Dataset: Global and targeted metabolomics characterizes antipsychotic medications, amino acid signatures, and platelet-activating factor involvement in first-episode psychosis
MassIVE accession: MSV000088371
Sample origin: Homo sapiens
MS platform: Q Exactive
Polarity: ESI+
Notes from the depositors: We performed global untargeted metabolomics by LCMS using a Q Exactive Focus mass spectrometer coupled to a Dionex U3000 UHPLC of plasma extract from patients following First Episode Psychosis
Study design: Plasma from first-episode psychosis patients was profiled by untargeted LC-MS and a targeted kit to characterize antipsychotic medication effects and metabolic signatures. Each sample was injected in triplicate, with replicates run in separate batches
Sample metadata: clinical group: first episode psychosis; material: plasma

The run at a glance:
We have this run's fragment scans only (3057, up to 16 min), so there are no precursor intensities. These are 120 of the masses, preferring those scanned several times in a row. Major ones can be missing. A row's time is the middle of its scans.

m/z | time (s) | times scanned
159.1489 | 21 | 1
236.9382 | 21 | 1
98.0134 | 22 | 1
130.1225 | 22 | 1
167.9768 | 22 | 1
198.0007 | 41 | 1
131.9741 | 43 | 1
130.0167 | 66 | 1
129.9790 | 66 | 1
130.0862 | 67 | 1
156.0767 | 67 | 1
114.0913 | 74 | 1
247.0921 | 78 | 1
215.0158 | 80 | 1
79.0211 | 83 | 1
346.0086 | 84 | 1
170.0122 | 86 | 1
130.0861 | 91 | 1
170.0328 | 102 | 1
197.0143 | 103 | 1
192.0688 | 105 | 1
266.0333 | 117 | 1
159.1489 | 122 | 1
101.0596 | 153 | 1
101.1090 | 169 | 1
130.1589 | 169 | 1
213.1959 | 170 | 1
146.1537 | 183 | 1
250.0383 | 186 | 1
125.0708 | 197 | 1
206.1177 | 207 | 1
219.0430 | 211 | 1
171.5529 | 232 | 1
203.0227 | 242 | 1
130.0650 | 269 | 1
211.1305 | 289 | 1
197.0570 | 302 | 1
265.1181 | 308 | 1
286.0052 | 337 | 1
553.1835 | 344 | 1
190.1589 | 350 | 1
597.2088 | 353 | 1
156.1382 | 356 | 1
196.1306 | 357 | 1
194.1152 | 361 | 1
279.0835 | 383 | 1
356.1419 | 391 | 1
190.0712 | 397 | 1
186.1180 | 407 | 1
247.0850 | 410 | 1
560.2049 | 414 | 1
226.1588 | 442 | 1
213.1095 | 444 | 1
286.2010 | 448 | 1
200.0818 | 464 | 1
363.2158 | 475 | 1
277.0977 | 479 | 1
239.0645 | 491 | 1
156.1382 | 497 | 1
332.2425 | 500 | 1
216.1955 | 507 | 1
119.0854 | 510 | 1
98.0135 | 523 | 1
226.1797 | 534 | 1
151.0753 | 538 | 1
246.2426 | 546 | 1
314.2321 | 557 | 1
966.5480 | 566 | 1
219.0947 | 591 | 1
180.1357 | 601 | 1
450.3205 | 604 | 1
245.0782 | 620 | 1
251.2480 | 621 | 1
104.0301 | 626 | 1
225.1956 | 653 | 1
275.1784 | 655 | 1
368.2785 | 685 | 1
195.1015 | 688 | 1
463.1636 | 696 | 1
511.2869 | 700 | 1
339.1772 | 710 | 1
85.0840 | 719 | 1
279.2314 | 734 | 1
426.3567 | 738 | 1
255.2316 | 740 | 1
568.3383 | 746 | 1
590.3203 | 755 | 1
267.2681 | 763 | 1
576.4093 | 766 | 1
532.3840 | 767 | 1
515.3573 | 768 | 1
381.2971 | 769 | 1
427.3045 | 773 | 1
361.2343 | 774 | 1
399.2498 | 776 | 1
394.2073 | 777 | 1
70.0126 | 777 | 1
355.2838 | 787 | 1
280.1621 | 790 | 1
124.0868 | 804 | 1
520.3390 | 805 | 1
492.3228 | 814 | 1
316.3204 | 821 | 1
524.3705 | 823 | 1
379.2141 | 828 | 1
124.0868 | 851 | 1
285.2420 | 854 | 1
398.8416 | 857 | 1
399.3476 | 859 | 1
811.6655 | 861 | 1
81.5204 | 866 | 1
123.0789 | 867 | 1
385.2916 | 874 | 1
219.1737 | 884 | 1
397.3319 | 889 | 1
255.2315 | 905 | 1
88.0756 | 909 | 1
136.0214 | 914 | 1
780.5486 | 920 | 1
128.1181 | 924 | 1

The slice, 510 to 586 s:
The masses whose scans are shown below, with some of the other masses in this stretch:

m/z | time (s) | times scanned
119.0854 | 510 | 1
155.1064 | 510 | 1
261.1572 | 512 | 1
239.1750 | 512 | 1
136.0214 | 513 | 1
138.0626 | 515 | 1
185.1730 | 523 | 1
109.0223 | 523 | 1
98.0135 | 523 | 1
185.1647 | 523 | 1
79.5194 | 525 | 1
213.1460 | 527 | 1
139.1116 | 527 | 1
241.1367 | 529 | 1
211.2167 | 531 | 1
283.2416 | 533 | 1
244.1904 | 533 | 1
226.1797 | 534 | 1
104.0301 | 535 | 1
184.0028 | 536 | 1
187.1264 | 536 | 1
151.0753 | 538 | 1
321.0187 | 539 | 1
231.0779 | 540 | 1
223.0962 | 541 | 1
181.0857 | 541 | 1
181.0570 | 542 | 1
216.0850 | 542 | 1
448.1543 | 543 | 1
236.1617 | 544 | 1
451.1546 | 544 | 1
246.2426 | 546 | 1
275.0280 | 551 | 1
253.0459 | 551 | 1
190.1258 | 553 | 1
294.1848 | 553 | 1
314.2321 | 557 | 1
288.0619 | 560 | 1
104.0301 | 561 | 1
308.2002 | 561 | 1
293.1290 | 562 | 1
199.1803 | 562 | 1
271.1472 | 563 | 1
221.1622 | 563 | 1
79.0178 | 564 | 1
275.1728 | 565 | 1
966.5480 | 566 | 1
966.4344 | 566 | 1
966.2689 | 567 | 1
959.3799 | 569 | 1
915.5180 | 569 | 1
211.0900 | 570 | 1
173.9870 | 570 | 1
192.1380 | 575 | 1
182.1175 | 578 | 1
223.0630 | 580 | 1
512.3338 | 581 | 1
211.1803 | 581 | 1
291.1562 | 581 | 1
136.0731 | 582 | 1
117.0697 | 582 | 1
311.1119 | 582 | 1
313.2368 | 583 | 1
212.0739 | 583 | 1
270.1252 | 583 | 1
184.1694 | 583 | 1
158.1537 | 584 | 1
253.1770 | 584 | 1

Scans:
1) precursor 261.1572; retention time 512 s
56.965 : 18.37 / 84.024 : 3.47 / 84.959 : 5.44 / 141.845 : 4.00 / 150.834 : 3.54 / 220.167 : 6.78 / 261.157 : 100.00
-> The ion is C13H22N2NaO2+. Another ion of the same compound would help confirm this.

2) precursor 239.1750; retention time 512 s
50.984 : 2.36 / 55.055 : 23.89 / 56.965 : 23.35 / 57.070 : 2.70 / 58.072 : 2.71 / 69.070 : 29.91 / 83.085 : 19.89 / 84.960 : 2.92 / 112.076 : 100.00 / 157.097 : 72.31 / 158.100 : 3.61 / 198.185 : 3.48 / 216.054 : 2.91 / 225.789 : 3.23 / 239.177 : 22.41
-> [M+H]+ of C13H22N2O2; best candidate, uncertain: N-cyclohexyl-2-oxo-2-piperidin-1-ylacetamide, O=C(NC1CCCCC1)C(=O)N1CCCCC1.
Ranked candidates for C13H22N2O2 [M+H]+:
- N-cyclohexyl-2-oxo-2-piperidin-1-ylacetamide, O=C(NC1CCCCC1)C(=O)N1CCCCC1, p=0.65
- not listed, p=0.35
Assigned peaks:
- m/z 239.177 C13H23N2O2+ (precursor)
- m/z 157.097 C7H13N2O2+
- m/z 112.076 C6H10NO+
- m/z 83.085 C6H11+
- m/z 69.070 C5H9+
- m/z 55.055 C4H7+

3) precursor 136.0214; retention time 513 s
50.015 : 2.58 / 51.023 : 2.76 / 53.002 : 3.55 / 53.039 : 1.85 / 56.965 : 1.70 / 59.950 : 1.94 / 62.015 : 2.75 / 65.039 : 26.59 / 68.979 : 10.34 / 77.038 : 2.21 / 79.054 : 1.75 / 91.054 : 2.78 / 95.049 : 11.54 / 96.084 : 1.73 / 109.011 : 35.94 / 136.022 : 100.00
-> The ion is C7H6NS+. Likely class: Benzothiazoles.
Assigned peaks:
- m/z 136.022 C7H6NS+ (precursor)
- m/z 109.011 C6H5S+
- m/z 77.038 C6H5+
- m/z 68.979 C3HS+
- m/z 65.039 C5H5+
- m/z 51.023 C4H3+

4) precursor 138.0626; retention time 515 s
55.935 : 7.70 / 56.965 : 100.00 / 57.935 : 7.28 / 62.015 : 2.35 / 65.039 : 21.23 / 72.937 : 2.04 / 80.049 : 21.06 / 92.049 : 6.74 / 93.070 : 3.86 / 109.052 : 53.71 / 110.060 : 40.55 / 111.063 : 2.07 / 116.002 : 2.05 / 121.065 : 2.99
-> Not annotated.

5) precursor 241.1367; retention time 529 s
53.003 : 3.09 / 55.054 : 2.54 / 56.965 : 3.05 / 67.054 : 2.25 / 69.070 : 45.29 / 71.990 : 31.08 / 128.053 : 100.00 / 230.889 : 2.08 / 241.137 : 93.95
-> Likely formula C12H20N2OS ([M+H]+, ion C12H21N2OS+).
Ranked candidates for C12H20N2OS [M+H]+:
- 1,2-di(piperidin-1-yl)-2-sulfanylideneethanone, O=C(C(=S)N1CCCCC1)N1CCCCC1, p=0.45
- not listed, p=0.55
Assigned peaks:
- m/z 241.137 C12H21N2OS+ (precursor)
- m/z 128.053 C6H10NS+
- m/z 71.990 C2H2NS+
- m/z 69.070 C5H9+

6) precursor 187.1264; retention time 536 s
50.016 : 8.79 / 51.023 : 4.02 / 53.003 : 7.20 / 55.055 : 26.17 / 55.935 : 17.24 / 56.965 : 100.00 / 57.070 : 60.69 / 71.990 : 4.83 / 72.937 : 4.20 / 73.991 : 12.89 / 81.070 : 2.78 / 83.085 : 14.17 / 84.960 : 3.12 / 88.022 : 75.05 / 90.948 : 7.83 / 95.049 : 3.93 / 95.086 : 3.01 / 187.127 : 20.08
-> Ion formula probably C9H19N2S+. This spectrum alone may not be enough to confirm it.
Assigned peaks:
- m/z 187.127 C9H19N2S+ (precursor)
- m/z 88.022 C3H6NS+
- m/z 83.085 C6H11+
- m/z 71.990 C2H2NS+
- m/z 57.070 C4H9+
- m/z 55.055 C4H7+
- m/z 51.023 C4H3+

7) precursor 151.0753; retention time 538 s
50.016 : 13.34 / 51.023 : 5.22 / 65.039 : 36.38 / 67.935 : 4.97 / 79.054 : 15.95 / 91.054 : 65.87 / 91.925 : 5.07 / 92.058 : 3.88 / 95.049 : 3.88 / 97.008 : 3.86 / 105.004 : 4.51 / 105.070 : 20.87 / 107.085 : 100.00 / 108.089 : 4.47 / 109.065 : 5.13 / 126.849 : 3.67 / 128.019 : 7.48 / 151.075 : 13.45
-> Likely formula C9H10O2 ([M+H]+, ion C9H11O2+).
Ranked candidates for C9H10O2 [M+H]+:
- 3,4-Dimethylbenzoic acid, Cc1ccc(C(=O)O)cc1C, p=0.18
- 2,4-dimethylbenzoic acid, Cc1ccc(C(=O)O)c(C)c1, p=0.03
- 3,5-dimethylbenzoic acid, Cc1cc(C)cc(C(=O)O)c1, p=0.03
- not listed, p=0.76
Assigned peaks:
- m/z 151.075 C9H11O2+ (precursor)
- m/z 109.065 C7H9O+
- m/z 107.085 C8H11+
- m/z 105.070 C8H9+
- m/z 91.054 C7H7+
- m/z 79.054 C6H7+
- m/z 65.039 C5H5+
- m/z 51.023 C4H3+
- m/z 50.016 C4H2+•

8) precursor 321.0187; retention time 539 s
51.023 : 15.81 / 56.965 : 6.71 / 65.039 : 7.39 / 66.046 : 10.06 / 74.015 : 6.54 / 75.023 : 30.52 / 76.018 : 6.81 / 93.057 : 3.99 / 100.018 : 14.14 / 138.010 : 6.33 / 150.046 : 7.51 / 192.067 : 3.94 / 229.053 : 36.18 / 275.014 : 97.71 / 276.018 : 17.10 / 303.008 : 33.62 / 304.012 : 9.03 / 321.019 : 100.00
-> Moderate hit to lorazepam, O=C1Nc2ccc(Cl)cc2C(c2ccccc2Cl)=NC1O; C15H10Cl2N2O2 as [M+H]+. The formula is firmer than the structure. Could also be O=C1N=C(c2ccccc2Cl)c2cc(Cl)ccc2NC1O.
Assigned peaks:
- m/z 321.019 C15H11Cl2N2O2+ (precursor)
- m/z 303.008 C15H9Cl2N2O+
- m/z 275.014 C14H9Cl2N2+
- m/z 229.053 C13H10ClN2+
- m/z 138.010 C7H5ClN+

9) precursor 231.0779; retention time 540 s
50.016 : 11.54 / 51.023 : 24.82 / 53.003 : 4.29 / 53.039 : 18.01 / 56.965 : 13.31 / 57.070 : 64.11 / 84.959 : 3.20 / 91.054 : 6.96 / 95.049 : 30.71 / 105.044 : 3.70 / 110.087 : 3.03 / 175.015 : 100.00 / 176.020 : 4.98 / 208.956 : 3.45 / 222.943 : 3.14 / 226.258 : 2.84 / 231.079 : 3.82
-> Likely formula C10H15O4P ([M+H]+, ion C10H16O4P+).
Ranked candidates for C10H15O4P [M+H]+:
- (4-tert-butylphenyl) dihydrogen phosphate, CC(C)(C)c1ccc(OP(=O)(O)O)cc1, p=0.07
- (2-tert-butylphenyl) dihydrogen phosphate, CC(C)(C)c1ccccc1OP(=O)(O)O, p=0.04
- not listed, p=0.89
Assigned peaks:
- m/z 231.079 C10H16O4P+ (precursor)
- m/z 175.015 C6H8O4P+
- m/z 95.049 C6H7O+
- m/z 91.054 C7H7+
- m/z 57.070 C4H9+
- m/z 53.039 C4H5+
- m/z 53.003 C3HO+
- m/z 51.023 C4H3+
- m/z 50.016 C4H2+•

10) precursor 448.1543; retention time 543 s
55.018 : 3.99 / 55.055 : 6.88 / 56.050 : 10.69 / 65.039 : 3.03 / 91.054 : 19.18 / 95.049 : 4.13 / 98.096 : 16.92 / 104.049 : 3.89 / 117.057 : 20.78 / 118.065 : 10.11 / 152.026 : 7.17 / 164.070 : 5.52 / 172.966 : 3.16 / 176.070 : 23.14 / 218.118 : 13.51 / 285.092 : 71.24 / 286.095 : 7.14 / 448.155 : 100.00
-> Formula C23H27Cl2N3O2, ion [M+H]+. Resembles Aripiprazole (O=C1CCc2ccc(OCCCCN3CCN(c4cccc(Cl)c4Cl)CC3)cc2N1) but not peak for peak; possibly an isomer.
Assigned peaks:
- m/z 448.155 C23H28Cl2N3O2+ (precursor)
- m/z 285.092 C14H19Cl2N2+
- m/z 218.118 C13H16NO2+
- m/z 176.070 C10H10NO2+
- m/z 164.070 C9H10NO2+
- m/z 152.026 C8H7ClN+
- m/z 118.065 C8H8N+
- m/z 117.057 C8H7N+•
- m/z 104.049 C7H6N+
- m/z 98.096 C6H12N+
- m/z 95.049 C6H7O+
- m/z 91.054 C7H7+
- m/z 65.039 C5H5+
- m/z 56.050 C3H6N+
- m/z 55.055 C4H7+
- m/z 55.018 C3H3O+

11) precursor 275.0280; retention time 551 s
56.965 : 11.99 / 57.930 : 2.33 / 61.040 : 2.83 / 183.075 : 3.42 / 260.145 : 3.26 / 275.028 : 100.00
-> The ion is C11H12N2NaOS2+. Another ion of the same compound would help confirm this.

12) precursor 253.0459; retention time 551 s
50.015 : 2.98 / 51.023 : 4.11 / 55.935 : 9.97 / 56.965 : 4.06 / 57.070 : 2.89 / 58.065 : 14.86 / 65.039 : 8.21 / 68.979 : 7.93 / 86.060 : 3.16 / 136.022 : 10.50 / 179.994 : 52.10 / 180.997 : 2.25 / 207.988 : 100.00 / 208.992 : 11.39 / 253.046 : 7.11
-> [M+H]+ of C11H12N2OS2; best candidate, uncertain: 2-(1,3-benzothiazol-2-ylsulfanyl)-N,N-dimethylacetamide, CN(C)C(=O)CSc1nc2ccccc2s1.
Ranked candidates for C11H12N2OS2 [M+H]+:
- 2-(1,3-benzothiazol-2-ylsulfanyl)-N,N-dimethylacetamide, CN(C)C(=O)CSc1nc2ccccc2s1, p=0.60
- not listed, p=0.40
Assigned peaks:
- m/z 253.046 C11H13N2OS2+ (precursor)
- m/z 207.988 C9H6NOS2+
- m/z 179.994 C8H6NS2+
- m/z 136.022 C7H6NS+
- m/z 68.979 C3HS+
- m/z 65.039 C5H5+
- m/z 58.065 C3H8N+
- m/z 51.023 C4H3+

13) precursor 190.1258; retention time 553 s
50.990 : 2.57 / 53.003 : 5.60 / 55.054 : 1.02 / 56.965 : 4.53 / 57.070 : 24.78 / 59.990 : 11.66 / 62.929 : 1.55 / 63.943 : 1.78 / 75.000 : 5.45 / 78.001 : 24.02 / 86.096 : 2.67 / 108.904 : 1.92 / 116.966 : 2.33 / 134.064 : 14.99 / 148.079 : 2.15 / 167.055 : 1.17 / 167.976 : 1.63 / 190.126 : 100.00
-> Likely formula C9H19NOS ([M+H]+, ion C9H20NOS+).
Assigned peaks:
- m/z 190.126 C9H20NOS+ (precursor)
- m/z 148.079 C6H14NOS+
- m/z 134.064 C5H12NOS+
- m/z 86.096 C5H12N+
- m/z 78.001 CH4NOS+
- m/z 59.990 CH2NS+
- m/z 57.070 C4H9+
- m/z 55.054 C4H7+
- m/z 53.003 C3HO+
- m/z 50.990 H3OS+

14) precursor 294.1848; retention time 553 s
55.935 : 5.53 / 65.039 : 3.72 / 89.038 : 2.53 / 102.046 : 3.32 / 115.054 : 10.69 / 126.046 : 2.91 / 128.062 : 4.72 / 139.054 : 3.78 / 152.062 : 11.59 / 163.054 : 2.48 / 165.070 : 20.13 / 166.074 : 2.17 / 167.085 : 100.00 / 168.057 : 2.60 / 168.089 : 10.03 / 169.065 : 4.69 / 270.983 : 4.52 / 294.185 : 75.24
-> The ion is C20H24NO+.
Assigned peaks:
- m/z 294.185 C20H24NO+ (precursor)
- m/z 169.065 C12H9O+
- m/z 167.085 C13H11+
- m/z 165.070 C13H9+
- m/z 152.062 C12H8+•
- m/z 115.054 C9H7+

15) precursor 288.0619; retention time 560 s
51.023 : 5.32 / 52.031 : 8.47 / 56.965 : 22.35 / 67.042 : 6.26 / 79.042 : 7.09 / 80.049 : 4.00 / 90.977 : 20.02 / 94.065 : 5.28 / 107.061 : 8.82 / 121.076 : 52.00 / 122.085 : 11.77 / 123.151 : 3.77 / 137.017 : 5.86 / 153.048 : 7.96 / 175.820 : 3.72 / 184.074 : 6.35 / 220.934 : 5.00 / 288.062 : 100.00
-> Small ions: 107.061 C6H7N2+, 94.065 C6H8N+, 80.049 C5H6N+, 51.023 C4H3+.

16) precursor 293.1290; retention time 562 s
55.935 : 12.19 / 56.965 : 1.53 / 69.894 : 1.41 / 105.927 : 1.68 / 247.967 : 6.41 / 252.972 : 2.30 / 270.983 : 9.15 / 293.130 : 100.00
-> Ion formula probably C13H22N2NaO2S+. Another ion of the same compound would help confirm this.

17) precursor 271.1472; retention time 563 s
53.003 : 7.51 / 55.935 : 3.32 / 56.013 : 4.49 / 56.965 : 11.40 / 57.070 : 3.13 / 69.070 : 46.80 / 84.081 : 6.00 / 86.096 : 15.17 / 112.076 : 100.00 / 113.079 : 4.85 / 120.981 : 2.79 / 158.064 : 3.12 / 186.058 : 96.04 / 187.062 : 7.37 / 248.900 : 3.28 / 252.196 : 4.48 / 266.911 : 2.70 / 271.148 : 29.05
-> Likely formula C13H22N2O2S ([M+H]+, ion C13H23N2O2S+).
Ranked candidates for C13H22N2O2S [M+H]+:
- O=C(CSC(=O)N1CCCCC1)N1CCCCC1 (in silico), p=0.10
- not listed, p=0.90
Assigned peaks:
- m/z 271.148 C13H23N2O2S+ (precursor)
- m/z 186.058 C8H12NO2S+
- m/z 112.076 C6H10NO+
- m/z 86.096 C5H12N+
- m/z 84.081 C5H10N+
- m/z 69.070 C5H9+
- m/z 56.013 C2H2NO+
- m/z 53.003 C3HO+

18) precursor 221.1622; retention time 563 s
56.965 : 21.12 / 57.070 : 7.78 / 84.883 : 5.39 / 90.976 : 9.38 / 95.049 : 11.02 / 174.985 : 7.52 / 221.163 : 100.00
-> The ion is C11H22N2NaO+. Another ion of the same compound would help confirm this.

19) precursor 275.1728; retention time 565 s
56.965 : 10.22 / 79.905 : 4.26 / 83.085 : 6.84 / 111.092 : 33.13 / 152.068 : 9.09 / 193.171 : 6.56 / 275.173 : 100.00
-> Small ions: 111.092 C6H11N2+, 83.085 C6H11+.

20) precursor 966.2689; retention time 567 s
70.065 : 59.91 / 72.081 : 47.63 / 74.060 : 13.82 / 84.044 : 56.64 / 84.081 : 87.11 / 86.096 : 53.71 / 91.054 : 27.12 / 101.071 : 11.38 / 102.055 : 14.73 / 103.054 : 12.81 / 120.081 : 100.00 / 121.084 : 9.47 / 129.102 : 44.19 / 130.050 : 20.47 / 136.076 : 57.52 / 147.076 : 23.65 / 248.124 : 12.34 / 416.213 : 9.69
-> Small ions: 147.076 C5H11N2O3+, 136.076 C8H10NO+, 130.050 C5H8NO3+, 129.102 C6H13N2O+, 120.081 C8H10N+, 103.054 C8H7+, 102.055 C4H8NO2+, 101.071 C4H9N2O+, 91.054 C7H7+, 86.096 C5H12N+, 84.081 C5H10N+, 84.044 C4H6NO+, 74.060 C3H8NO+, 72.081 C4H10N+, 70.065 C4H8N+. Possible markers: 136.076 (tyrosine immonium), 120.081 (phenylalanine immonium), 91.054 (benzyl or tropylium).

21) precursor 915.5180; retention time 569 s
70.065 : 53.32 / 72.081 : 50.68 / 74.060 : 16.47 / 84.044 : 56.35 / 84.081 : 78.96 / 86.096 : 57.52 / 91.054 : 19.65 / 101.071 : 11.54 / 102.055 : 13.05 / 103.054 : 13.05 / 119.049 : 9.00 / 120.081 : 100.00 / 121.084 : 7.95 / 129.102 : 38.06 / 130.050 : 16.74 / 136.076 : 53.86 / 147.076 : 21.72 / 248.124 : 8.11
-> Small ions: 147.076 C5H11N2O3+, 136.076 C8H10NO+, 130.050 C5H8NO3+, 129.102 C6H13N2O+, 120.081 C8H10N+, 103.054 C8H7+, 102.055 C4H8NO2+, 101.071 C4H9N2O+, 91.054 C7H7+, 86.096 C5H12N+, 84.081 C5H10N+, 84.044 C4H6NO+, 74.060 C3H8NO+, 72.081 C4H10N+, 70.065 C4H8N+. Possible markers: 136.076 (tyrosine immonium), 120.081 (phenylalanine immonium), 91.054 (benzyl or tropylium).

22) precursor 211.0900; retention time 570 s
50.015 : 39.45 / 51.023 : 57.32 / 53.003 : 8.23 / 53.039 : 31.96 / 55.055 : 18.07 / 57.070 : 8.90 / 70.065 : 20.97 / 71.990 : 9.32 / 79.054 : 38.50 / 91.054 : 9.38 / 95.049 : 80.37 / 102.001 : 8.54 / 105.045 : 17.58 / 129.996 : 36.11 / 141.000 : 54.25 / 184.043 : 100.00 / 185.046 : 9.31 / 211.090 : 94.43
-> Small ions: 105.045 C6H5N2+, 95.049 C6H7O+, 91.054 C7H7+, 79.054 C6H7+, 70.065 C4H8N+, 57.070 C4H9+, 55.055 C4H7+, 53.039 C4H5+, 51.023 C4H3+. Possible markers: 70.065 (proline immonium).

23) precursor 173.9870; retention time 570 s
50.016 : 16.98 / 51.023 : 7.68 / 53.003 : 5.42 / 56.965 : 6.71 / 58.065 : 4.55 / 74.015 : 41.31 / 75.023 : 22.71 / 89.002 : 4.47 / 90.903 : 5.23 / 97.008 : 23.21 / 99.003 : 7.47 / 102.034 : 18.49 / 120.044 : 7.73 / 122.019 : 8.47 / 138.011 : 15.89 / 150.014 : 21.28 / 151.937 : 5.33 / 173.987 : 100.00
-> The ion is C7H6Cl2N+. May be an in-source fragment.

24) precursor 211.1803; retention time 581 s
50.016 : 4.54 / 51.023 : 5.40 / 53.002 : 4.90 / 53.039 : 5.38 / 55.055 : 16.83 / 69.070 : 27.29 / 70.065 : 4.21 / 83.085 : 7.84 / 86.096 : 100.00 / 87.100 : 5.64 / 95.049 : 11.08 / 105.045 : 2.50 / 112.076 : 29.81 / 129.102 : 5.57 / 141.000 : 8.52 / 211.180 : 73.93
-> [M+H]+ of C12H22N2O; best candidate, uncertain: N-cyclohexylpiperidine-1-carboxamide, O=C(NC1CCCCC1)N1CCCCC1.
Ranked candidates for C12H22N2O [M+H]+:
- N-cyclohexylpiperidine-1-carboxamide, O=C(NC1CCCCC1)N1CCCCC1, p=0.69
- not listed, p=0.31
Assigned peaks:
- m/z 211.180 C12H23N2O+ (precursor)
- m/z 129.102 C6H13N2O+
- m/z 112.076 C6H10NO+
- m/z 95.049 C6H7O+
- m/z 86.096 C5H12N+
- m/z 83.085 C6H11+
- m/z 70.065 C4H8N+
- m/z 69.070 C5H9+
- m/z 55.055 C4H7+
- m/z 53.039 C4H5+
- m/z 53.002 C3HO+
- m/z 51.023 C4H3+

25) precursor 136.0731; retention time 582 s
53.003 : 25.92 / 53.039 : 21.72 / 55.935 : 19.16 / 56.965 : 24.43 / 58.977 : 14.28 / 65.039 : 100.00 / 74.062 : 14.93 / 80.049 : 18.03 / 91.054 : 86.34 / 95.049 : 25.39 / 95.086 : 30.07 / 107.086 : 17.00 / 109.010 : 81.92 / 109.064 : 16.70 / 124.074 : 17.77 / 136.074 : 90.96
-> The ion is C6H11NNaO+. Another ion of the same compound would help confirm this.

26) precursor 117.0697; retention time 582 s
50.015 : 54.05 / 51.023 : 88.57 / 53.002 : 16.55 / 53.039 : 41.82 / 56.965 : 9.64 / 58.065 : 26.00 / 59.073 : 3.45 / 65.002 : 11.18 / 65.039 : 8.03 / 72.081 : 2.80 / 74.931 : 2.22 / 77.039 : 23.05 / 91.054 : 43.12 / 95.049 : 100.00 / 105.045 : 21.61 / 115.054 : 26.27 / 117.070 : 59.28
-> The ion is C9H9+.
Assigned peaks:
- m/z 117.070 C9H9+ (precursor)
- m/z 91.054 C7H7+
- m/z 77.039 C6H5+
- m/z 65.039 C5H5+
- m/z 53.039 C4H5+
- m/z 51.023 C4H3+
- m/z 50.015 C4H2+•

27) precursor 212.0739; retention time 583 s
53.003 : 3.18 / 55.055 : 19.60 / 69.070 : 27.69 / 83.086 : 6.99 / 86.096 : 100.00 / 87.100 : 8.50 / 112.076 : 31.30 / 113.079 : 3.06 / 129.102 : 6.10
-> Ion formula probably C10H14NO2S+. A better scan would help confirm this.

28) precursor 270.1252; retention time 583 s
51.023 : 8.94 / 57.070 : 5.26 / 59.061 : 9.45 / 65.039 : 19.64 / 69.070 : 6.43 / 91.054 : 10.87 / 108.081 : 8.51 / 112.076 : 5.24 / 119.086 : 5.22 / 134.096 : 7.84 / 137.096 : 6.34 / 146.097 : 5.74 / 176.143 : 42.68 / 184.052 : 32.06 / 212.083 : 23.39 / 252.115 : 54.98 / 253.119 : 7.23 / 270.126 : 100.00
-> [M+H]+ of C14H20ClNO2; best candidate, uncertain: CCc1cccc(C)c1N(C(=O)CCl)C(C)CO.
Ranked candidates for C14H20ClNO2 [M+H]+:
- CCc1cccc(C)c1N(C(=O)CCl)C(C)CO, p=0.54
- not listed, p=0.46
Assigned peaks:
- m/z 270.126 C14H21ClNO2+ (precursor)
- m/z 252.115 C14H19ClNO+
- m/z 212.083 C11H15ClNO+
- m/z 184.052 C9H11ClNO+
- m/z 176.143 C12H18N+
- m/z 146.097 C10H12N+
- m/z 137.096 C9H13O+
- m/z 134.096 C9H12N+
- m/z 119.086 C9H11+
- m/z 112.076 C6H10NO+
- m/z 108.081 C7H10N+
- m/z 91.054 C7H7+
- m/z 69.070 C5H9+
- m/z 65.039 C5H5+
- m/z 57.070 C4H9+
- m/z 51.023 C4H3+

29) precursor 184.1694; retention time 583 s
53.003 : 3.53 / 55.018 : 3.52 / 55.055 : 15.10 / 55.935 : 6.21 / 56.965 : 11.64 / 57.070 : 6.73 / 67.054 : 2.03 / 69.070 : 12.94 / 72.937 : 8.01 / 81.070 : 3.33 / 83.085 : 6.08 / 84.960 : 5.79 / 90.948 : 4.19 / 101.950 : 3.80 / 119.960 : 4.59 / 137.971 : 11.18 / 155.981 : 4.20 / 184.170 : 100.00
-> The ion is C11H22NO+.

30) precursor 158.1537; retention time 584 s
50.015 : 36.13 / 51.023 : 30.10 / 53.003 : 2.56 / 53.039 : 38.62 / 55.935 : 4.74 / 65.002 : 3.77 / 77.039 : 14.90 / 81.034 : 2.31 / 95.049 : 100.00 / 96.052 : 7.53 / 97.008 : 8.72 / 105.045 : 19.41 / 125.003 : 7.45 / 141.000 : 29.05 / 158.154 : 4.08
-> Ion formula probably C9H20NO+. This spectrum alone may not be enough to confirm it. Some main peaks are unassigned, so the spectrum may be mixed.

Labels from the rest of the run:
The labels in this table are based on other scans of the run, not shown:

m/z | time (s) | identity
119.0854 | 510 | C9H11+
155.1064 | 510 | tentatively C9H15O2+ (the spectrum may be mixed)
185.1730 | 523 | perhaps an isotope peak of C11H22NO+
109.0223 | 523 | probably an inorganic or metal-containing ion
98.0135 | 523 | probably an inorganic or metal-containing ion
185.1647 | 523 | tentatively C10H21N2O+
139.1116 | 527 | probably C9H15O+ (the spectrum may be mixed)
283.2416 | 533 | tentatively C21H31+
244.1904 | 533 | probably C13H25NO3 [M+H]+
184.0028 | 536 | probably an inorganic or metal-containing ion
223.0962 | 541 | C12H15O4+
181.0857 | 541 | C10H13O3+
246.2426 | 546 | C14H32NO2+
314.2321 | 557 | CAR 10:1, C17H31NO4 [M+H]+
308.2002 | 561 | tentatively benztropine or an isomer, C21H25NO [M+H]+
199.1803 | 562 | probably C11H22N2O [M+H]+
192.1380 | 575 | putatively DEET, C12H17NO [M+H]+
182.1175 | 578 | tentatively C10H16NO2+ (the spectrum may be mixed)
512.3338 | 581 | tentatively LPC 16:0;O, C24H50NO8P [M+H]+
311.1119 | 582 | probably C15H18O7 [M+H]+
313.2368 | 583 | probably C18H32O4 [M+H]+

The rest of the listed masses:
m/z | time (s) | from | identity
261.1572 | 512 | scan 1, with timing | probably [M+Na]+ of the molecule that gives 239.1750 (tentatively N-cyclohexyl-2-oxo-2-piperidin-1-ylacetamide)
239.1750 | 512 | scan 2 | tentatively N-cyclohexyl-2-oxo-2-piperidin-1-ylacetamide, C13H22N2O2 [M+H]+
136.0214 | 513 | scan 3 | C7H6NS+
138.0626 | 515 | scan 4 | not assigned
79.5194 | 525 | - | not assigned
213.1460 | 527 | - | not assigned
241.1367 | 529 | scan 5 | probably C12H20N2OS [M+H]+
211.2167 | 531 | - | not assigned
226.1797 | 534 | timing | probably [M+H-H2O]+ of the molecule that gives 244.1904 (C13H25NO3)
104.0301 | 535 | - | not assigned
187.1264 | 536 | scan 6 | tentatively C9H19N2S+
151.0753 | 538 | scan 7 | probably C9H10O2 [M+H]+
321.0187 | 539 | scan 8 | tentatively lorazepam or an isomer, C15H10Cl2N2O2 [M+H]+
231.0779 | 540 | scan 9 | probably C10H15O4P [M+H]+
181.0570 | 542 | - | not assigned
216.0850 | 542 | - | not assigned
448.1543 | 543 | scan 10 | tentatively Aripiprazole or an isomer, C23H27Cl2N3O2 [M+H]+
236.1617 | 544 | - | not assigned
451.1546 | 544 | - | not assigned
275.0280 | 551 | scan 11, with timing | probably [M+Na]+ of the molecule that gives 253.0459 (C11H12N2OS2), usually a lab contaminant
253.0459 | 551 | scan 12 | tentatively 2-(1,3-benzothiazol-2-ylsulfanyl)-N,N-dimethylacetamide, C11H12N2OS2 [M+H]+, usually a lab contaminant
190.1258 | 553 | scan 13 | probably C9H19NOS [M+H]+
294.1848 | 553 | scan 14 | C20H24NO+
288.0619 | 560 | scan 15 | not assigned
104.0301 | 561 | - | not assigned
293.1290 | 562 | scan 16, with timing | probably [M+Na]+ of the molecule that gives 271.1472 (C13H22N2O2S)
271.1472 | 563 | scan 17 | probably C13H22N2O2S [M+H]+
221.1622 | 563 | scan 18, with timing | probably [M+Na]+ of the molecule that gives 199.1803 (C11H22N2O)
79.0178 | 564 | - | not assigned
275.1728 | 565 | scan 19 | not assigned
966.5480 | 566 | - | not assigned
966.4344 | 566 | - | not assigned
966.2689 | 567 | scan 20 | not assigned
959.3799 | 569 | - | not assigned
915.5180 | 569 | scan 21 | not assigned
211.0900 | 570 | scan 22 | not assigned
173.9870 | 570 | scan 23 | probably C7H6Cl2N+
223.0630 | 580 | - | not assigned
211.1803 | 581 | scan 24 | tentatively N-cyclohexylpiperidine-1-carboxamide, C12H22N2O [M+H]+, usually a lab contaminant
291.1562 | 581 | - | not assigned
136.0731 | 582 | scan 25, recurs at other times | probably C6H11NNaO+ (perhaps background, or a peak's tail)
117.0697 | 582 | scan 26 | C9H9+
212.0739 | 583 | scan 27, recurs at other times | tentatively C10H14NO2S+ (perhaps background, or a peak's tail)
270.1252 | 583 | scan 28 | tentatively CCc1cccc(C)c1N(C(=O)CCl)C(C)CO, C14H20ClNO2 [M+H]+
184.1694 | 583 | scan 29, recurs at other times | probably C11H22NO+ (perhaps background, or a peak's tail)
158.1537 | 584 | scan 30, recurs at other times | tentatively C9H20NO+ (the spectrum may be mixed) (perhaps background, or a peak's tail)
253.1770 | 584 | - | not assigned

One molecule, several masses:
- At 512 s, 2 masses probably come from one molecule, tentatively N-cyclohexyl-2-oxo-2-piperidin-1-ylacetamide (C13H22N2O2): 239.1750 [M+H]+ and 261.1572 [M+Na]+.
- At 533 s, 2 masses probably come from one molecule, C13H25NO3: 244.1904 [M+H]+ and 226.1797 [M+H-H2O]+.
- At 551 s, 2 masses probably come from one molecule, tentatively 2-(1,3-benzothiazol-2-ylsulfanyl)-N,N-dimethylacetamide (C11H12N2OS2), usually a lab contaminant: 253.0459 [M+H]+ and 275.0280 [M+Na]+.
- At 562 s, 2 masses probably come from one molecule, C11H22N2O: 199.1803 [M+H]+ and 221.1622 [M+Na]+.
- At 563 s, 2 masses probably come from one molecule, C13H22N2O2S: 271.1472 [M+H]+ and 293.1290 [M+Na]+.